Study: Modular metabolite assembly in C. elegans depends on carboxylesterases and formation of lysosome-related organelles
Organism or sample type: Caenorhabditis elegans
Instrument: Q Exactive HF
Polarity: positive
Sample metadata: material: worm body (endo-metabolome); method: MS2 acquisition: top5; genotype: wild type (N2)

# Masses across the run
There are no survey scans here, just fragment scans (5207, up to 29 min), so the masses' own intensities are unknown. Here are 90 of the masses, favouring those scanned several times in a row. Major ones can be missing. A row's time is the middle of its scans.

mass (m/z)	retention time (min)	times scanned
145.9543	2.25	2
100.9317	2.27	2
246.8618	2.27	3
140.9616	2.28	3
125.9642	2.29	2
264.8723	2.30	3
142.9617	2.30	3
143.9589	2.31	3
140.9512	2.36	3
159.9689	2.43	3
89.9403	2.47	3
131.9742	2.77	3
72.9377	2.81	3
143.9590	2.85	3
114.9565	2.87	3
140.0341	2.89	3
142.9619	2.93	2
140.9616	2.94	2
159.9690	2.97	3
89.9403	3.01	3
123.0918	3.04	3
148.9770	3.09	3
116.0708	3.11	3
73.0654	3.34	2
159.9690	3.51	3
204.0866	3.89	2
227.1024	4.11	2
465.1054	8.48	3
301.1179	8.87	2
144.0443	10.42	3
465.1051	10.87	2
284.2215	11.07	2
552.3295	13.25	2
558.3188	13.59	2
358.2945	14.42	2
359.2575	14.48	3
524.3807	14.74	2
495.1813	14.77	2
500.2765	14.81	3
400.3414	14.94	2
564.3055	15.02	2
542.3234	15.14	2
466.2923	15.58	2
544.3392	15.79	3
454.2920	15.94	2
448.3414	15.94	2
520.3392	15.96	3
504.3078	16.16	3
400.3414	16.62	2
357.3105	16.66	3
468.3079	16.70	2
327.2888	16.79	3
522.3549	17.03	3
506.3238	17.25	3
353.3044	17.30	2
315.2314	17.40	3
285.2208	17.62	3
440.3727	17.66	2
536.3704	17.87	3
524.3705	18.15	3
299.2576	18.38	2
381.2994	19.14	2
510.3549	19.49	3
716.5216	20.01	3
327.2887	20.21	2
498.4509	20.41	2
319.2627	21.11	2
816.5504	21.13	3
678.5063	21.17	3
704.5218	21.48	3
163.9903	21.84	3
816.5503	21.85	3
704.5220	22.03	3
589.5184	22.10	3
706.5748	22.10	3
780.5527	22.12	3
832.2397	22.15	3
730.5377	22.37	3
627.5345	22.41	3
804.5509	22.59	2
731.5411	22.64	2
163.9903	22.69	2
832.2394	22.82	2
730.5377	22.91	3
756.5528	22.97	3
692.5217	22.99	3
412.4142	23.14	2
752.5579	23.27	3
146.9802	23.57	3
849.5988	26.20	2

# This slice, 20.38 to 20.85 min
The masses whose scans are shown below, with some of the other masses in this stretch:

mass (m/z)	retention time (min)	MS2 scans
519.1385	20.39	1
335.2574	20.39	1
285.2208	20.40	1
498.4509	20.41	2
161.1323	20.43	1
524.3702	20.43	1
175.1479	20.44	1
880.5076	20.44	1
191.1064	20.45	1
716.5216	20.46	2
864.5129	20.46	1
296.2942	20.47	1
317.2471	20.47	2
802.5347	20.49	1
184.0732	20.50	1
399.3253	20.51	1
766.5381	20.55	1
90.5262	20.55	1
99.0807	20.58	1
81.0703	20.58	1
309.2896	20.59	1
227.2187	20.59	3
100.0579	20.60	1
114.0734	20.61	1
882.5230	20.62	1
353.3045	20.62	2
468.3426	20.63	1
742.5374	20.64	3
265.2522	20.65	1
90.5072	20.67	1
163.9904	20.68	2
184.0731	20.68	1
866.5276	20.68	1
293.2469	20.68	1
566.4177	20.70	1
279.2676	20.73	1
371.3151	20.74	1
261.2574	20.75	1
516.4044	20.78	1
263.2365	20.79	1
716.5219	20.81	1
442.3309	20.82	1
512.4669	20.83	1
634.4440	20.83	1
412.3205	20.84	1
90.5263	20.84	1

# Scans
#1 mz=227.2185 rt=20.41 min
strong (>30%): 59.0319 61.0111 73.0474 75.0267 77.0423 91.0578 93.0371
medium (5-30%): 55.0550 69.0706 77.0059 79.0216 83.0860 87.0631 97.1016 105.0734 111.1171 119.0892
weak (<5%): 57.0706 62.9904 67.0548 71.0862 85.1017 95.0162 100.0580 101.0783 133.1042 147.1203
Unassigned.

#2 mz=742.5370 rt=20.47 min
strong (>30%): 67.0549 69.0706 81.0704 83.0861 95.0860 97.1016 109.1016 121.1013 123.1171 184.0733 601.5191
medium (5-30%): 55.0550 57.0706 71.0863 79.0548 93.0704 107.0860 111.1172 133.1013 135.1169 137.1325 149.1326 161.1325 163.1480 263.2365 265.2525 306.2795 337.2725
Composition C41H77NO8P+; not identified further. Class: Glycerophospholipids.
Assigned peaks:
- 55.0550: C4H7+
- 57.0706: C4H9+
- 67.0549: C5H7+
- 69.0706: C5H9+
- 71.0863: C5H11+
- 79.0548: C6H7+
- 81.0704: C6H9+
- 83.0861: C6H11+
- 93.0704: C7H9+
- 95.0860: C7H11+
- 97.1016: C7H13+
- 107.0860: C8H11+
- 109.1016: C8H13+
- 111.1172: C8H15+
- 121.1013: C9H13+
- 123.1171: C9H15+
- 133.1013: C10H13+
- 135.1169: C10H15+
- 137.1325: C10H17+
- 149.1326: C11H17+
- 161.1325: C12H17+
- 163.1480: C12H19+
- 184.0733: C5H15NO4P+
- 265.2525: C18H33O+
- 306.2795: C20H36NO+
- 601.5191: C39H69O4+

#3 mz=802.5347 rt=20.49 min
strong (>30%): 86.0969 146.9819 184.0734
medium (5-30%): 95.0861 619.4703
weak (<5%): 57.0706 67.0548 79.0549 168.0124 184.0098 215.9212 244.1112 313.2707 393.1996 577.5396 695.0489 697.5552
Composition C44H78NNaO8P+; not identified further. Class: Glycerophospholipids.
Assigned peaks:
- 67.0548: C5H7+
- 86.0969: C5H12N+
- 95.0861: C7H11+
- 146.9819: C2H5NaO4P+
- 697.5552: C41H78O6P+

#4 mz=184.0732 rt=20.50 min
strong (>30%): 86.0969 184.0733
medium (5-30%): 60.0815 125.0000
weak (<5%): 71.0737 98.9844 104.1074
Composition C5H15NO4P+; not identified further.
Assigned peaks:
- 60.0815: C3H10N+
- 86.0969: C5H12N+
- 125.0000: C2H6O4P+
- 184.0733: C5H15NO4P+ (precursor)

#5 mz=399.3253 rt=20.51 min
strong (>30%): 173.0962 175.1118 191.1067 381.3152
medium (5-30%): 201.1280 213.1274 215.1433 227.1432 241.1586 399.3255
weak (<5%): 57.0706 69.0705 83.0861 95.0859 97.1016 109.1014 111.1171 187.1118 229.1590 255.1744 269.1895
C27H43O2+; most likely C27H42O2 as [M+H]+. No structure assigned. Class: Steroids and steroid derivatives.
Assigned peaks:
- 69.0705: C5H9+
- 83.0861: C6H11+
- 95.0859: C7H11+
- 173.0962: C12H13O+
- 175.1118: C12H15O+
- 191.1067: C12H15O2+
- 201.1280: C14H17O+
- 213.1274: C15H17O+
- 215.1433: C15H19O+
- 227.1432: C16H19O+
- 229.1590: C16H21O+
- 241.1586: C17H21O+
- 399.3255: C27H43O2+ (precursor)
Possible structures for C27H42O2 [M+H]+ (probability):
- CC(C)CCCC(C)C1CCC2C3=C(CCC21C)C1(C)CCC(O)CC1=CC3=O, p=0.44
- CC1=C(C=CC2=CCCC3(C)C2CCC3C(C)CCCC(C)C)CC(O)CC1=O, p=0.06
- not listed, p=0.50

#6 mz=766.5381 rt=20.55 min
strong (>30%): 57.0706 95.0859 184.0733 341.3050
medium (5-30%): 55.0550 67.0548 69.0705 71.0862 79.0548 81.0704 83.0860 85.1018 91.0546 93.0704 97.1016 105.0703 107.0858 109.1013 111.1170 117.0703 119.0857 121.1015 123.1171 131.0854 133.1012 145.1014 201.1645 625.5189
Composition C43H77NO8P+; not identified further. Class: Glycerophospholipids.
Assigned peaks:
- 55.0550: C4H7+
- 57.0706: C4H9+
- 67.0548: C5H7+
- 69.0705: C5H9+
- 71.0862: C5H11+
- 79.0548: C6H7+
- 81.0704: C6H9+
- 83.0860: C6H11+
- 85.1018: C6H13+
- 91.0546: C7H7+
- 93.0704: C7H9+
- 95.0859: C7H11+
- 97.1016: C7H13+
- 105.0703: C8H9+
- 107.0858: C8H11+
- 109.1013: C8H13+
- 111.1170: C8H15+
- 117.0703: C9H9+
- 119.0857: C9H11+
- 121.1015: C9H13+
- 123.1171: C9H15+
- 131.0854: C10H11+
- 133.1012: C10H13+
- 145.1014: C11H13+
- 184.0733: C5H15NO4P+
- 201.1645: C15H21+

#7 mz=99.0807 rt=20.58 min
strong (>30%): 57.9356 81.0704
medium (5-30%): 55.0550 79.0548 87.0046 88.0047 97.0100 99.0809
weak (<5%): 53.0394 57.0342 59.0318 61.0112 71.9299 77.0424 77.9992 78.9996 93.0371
C6H11O+; most likely C6H10O as [M+H]+. No structure assigned.

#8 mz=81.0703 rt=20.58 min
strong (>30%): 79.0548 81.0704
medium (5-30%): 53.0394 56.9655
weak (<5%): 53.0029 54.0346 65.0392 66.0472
Neutral losses: C2H4 to 53.0394. Low-mass fragments fit 79.0548 C6H7+.

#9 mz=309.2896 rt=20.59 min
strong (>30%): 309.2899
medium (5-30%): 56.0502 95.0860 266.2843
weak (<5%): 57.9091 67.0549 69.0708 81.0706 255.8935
Ion formula probably C19H37N2O+.
Assigned peaks:
- 56.0502: C3H6N+
- 67.0549: C5H7+
- 69.0708: C5H9+
- 81.0706: C6H9+
- 95.0860: C7H11+
- 266.2843: C18H36N+
- 309.2899: C19H37N2O+ (precursor)

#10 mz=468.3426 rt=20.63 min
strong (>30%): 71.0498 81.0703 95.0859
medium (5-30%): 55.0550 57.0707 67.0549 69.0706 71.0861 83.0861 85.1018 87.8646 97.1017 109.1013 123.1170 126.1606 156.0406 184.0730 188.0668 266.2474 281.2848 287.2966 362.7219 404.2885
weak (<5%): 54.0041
Ion formula probably C25H46N3O5+.
Assigned peaks:
- 55.0550: C4H7+
- 57.0707: C4H9+
- 67.0549: C5H7+
- 69.0706: C5H9+
- 71.0498: C4H7O+
- 71.0861: C5H11+
- 81.0703: C6H9+
- 83.0861: C6H11+
- 85.1018: C6H13+
- 95.0859: C7H11+
- 97.1017: C7H13+
- 109.1013: C8H13+
- 123.1170: C9H15+
- 156.0406: C5H6N3O3+
- 188.0668: C6H10N3O4+
- 281.2848: C19H37O+

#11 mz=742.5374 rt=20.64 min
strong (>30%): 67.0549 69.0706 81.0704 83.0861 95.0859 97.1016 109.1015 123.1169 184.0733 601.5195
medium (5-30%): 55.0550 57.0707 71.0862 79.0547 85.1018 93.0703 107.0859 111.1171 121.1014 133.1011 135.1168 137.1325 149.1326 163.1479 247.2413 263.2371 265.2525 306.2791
Composition C41H77NO8P+; not identified further. Class: Glycerophospholipids.
Assigned peaks:
- 55.0550: C4H7+
- 57.0707: C4H9+
- 67.0549: C5H7+
- 69.0706: C5H9+
- 71.0862: C5H11+
- 79.0547: C6H7+
- 81.0704: C6H9+
- 83.0861: C6H11+
- 85.1018: C6H13+
- 93.0703: C7H9+
- 95.0859: C7H11+
- 97.1016: C7H13+
- 107.0859: C8H11+
- 109.1015: C8H13+
- 111.1171: C8H15+
- 121.1014: C9H13+
- 123.1169: C9H15+
- 133.1011: C10H13+
- 135.1168: C10H15+
- 137.1325: C10H17+
- 149.1326: C11H17+
- 163.1479: C12H19+
- 184.0733: C5H15NO4P+
- 263.2371: C18H31O+
- 306.2791: C20H36NO+
- 601.5195: C39H69O4+

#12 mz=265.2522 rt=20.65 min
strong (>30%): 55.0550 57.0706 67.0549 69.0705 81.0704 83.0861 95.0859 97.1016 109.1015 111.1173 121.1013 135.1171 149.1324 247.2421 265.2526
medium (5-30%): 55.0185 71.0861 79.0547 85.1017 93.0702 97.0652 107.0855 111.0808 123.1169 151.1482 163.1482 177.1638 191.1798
Composition C18H33O+; not identified further. Class: Fatty Acyls.
Assigned peaks:
- 55.0185: C3H3O+
- 55.0550: C4H7+
- 57.0706: C4H9+
- 67.0549: C5H7+
- 69.0705: C5H9+
- 71.0861: C5H11+
- 79.0547: C6H7+
- 81.0704: C6H9+
- 83.0861: C6H11+
- 85.1017: C6H13+
- 93.0702: C7H9+
- 95.0859: C7H11+
- 97.0652: C6H9O+
- 97.1016: C7H13+
- 107.0855: C8H11+
- 109.1015: C8H13+
- 111.0808: C7H11O+
- 111.1173: C8H15+
- 121.1013: C9H13+
- 123.1169: C9H15+
- 135.1171: C10H15+
- 149.1324: C11H17+
- 151.1482: C11H19+
- 163.1482: C12H19+
- 177.1638: C13H21+
- 191.1798: C14H23+
- 247.2421: C18H31+
- 265.2526: C18H33O+ (precursor)

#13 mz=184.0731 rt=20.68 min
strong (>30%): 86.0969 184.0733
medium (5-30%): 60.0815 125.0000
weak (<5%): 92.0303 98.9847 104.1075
Composition C5H15NO4P+; not identified further.
Assigned peaks:
- 60.0815: C3H10N+
- 86.0969: C5H12N+
- 125.0000: C2H6O4P+
- 184.0733: C5H15NO4P+ (precursor)

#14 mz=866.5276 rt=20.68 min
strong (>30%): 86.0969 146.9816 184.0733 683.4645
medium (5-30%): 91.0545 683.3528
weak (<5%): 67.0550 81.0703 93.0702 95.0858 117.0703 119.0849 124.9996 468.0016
Low-mass fragments fit 91.0545 C7H7+, 86.0969 C5H12N+.

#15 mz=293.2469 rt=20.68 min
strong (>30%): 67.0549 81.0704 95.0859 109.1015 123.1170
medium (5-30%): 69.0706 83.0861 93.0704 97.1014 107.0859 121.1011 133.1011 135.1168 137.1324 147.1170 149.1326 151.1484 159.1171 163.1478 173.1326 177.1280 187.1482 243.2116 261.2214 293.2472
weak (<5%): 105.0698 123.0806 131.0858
A weak lead: FA 18:3 methyl ester, C19H32O2, [M+H]+.
Assigned peaks:
- 67.0549: C5H7+
- 69.0706: C5H9+
- 81.0704: C6H9+
- 83.0861: C6H11+
- 93.0704: C7H9+
- 95.0859: C7H11+
- 97.1014: C7H13+
- 105.0698: C8H9+
- 107.0859: C8H11+
- 109.1015: C8H13+
- 121.1011: C9H13+
- 123.0806: C8H11O+
- 123.1170: C9H15+
- 131.0858: C10H11+
- 133.1011: C10H13+
- 135.1168: C10H15+
- 137.1324: C10H17+
- 147.1170: C11H15+
- 149.1326: C11H17+
- 151.1484: C11H19+
- 159.1171: C12H15+
- 163.1478: C12H19+
- 177.1280: C12H17O+
- 243.2116: C18H27+
- 261.2214: C18H29O+
- 293.2472: C19H33O2+ (precursor)

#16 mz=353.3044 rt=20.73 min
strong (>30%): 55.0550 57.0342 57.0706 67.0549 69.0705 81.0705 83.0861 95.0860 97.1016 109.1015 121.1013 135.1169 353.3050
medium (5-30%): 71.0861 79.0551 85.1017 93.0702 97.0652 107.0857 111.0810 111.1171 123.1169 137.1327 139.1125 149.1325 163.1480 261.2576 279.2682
Composition C22H41O3+; not identified further. Class: Glycerolipids.
Assigned peaks:
- 55.0550: C4H7+
- 57.0342: C3H5O+
- 57.0706: C4H9+
- 67.0549: C5H7+
- 69.0705: C5H9+
- 71.0861: C5H11+
- 79.0551: C6H7+
- 81.0705: C6H9+
- 83.0861: C6H11+
- 85.1017: C6H13+
- 93.0702: C7H9+
- 95.0860: C7H11+
- 97.0652: C6H9O+
- 97.1016: C7H13+
- 107.0857: C8H11+
- 109.1015: C8H13+
- 111.0810: C7H11O+
- 111.1171: C8H15+
- 121.1013: C9H13+
- 123.1169: C9H15+
- 135.1169: C10H15+
- 137.1327: C10H17+
- 139.1125: C9H15O+
- 149.1325: C11H17+
- 163.1480: C12H19+
- 261.2576: C19H33+
- 353.3050: C22H41O3+ (precursor)

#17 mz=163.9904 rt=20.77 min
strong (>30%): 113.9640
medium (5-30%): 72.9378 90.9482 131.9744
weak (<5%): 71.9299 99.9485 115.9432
Likely inorganic or metal-containing ion.

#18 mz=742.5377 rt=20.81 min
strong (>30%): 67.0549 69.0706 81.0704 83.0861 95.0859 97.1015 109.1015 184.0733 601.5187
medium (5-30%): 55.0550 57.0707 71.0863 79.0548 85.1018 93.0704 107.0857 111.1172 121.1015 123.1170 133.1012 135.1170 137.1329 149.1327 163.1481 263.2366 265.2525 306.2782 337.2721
Composition C41H77NO8P+; not identified further. Class: Glycerophospholipids.
Assigned peaks:
- 55.0550: C4H7+
- 57.0707: C4H9+
- 67.0549: C5H7+
- 69.0706: C5H9+
- 71.0863: C5H11+
- 79.0548: C6H7+
- 81.0704: C6H9+
- 83.0861: C6H11+
- 85.1018: C6H13+
- 93.0704: C7H9+
- 95.0859: C7H11+
- 97.1015: C7H13+
- 107.0857: C8H11+
- 109.1015: C8H13+
- 111.1172: C8H15+
- 121.1015: C9H13+
- 123.1170: C9H15+
- 133.1012: C10H13+
- 135.1170: C10H15+
- 137.1329: C10H17+
- 149.1327: C11H17+
- 163.1481: C12H19+
- 184.0733: C5H15NO4P+
- 265.2525: C18H33O+

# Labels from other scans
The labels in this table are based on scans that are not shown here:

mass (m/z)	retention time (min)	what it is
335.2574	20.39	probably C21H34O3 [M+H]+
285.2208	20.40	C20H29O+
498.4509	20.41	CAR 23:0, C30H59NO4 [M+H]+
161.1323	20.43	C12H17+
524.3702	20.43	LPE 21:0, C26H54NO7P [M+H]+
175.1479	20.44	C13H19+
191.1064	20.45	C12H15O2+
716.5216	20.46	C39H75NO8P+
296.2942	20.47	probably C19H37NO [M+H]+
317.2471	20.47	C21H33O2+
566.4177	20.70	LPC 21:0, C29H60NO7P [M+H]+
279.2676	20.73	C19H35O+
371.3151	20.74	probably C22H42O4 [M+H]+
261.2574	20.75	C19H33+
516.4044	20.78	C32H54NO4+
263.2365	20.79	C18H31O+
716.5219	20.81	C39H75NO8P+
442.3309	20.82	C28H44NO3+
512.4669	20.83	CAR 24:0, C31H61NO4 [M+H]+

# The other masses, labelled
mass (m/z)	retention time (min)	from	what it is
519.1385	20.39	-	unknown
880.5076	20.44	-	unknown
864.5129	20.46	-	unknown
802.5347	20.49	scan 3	C44H78NNaO8P+
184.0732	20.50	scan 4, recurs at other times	C5H15NO4P+ (perhaps background, or a peak's tail)
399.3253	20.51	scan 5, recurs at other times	probably C27H42O2 [M+H]+ (perhaps background, or a peak's tail)
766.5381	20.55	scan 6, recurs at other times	C43H77NO8P+ (perhaps background, or a peak's tail)
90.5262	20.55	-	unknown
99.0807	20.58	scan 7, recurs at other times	probably C6H10O [M+H]+ (perhaps background, or a peak's tail)
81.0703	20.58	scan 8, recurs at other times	unknown (perhaps background, or a peak's tail)
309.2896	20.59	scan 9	tentatively C19H37N2O+
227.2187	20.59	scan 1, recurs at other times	unknown (perhaps background, or a peak's tail)
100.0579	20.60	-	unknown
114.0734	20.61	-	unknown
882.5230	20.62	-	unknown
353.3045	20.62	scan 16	C22H41O3+
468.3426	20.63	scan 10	tentatively C25H46N3O5+
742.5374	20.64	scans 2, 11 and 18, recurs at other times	C41H77NO8P+ (perhaps background, or a peak's tail)
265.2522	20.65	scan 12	C18H33O+
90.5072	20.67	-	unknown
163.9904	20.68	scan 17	probably an inorganic or metal-containing ion
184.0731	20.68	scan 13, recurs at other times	C5H15NO4P+ (perhaps background, or a peak's tail)
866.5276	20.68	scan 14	unknown
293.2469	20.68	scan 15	tentatively FA 18:3 methyl ester, C19H32O2 [M+H]+
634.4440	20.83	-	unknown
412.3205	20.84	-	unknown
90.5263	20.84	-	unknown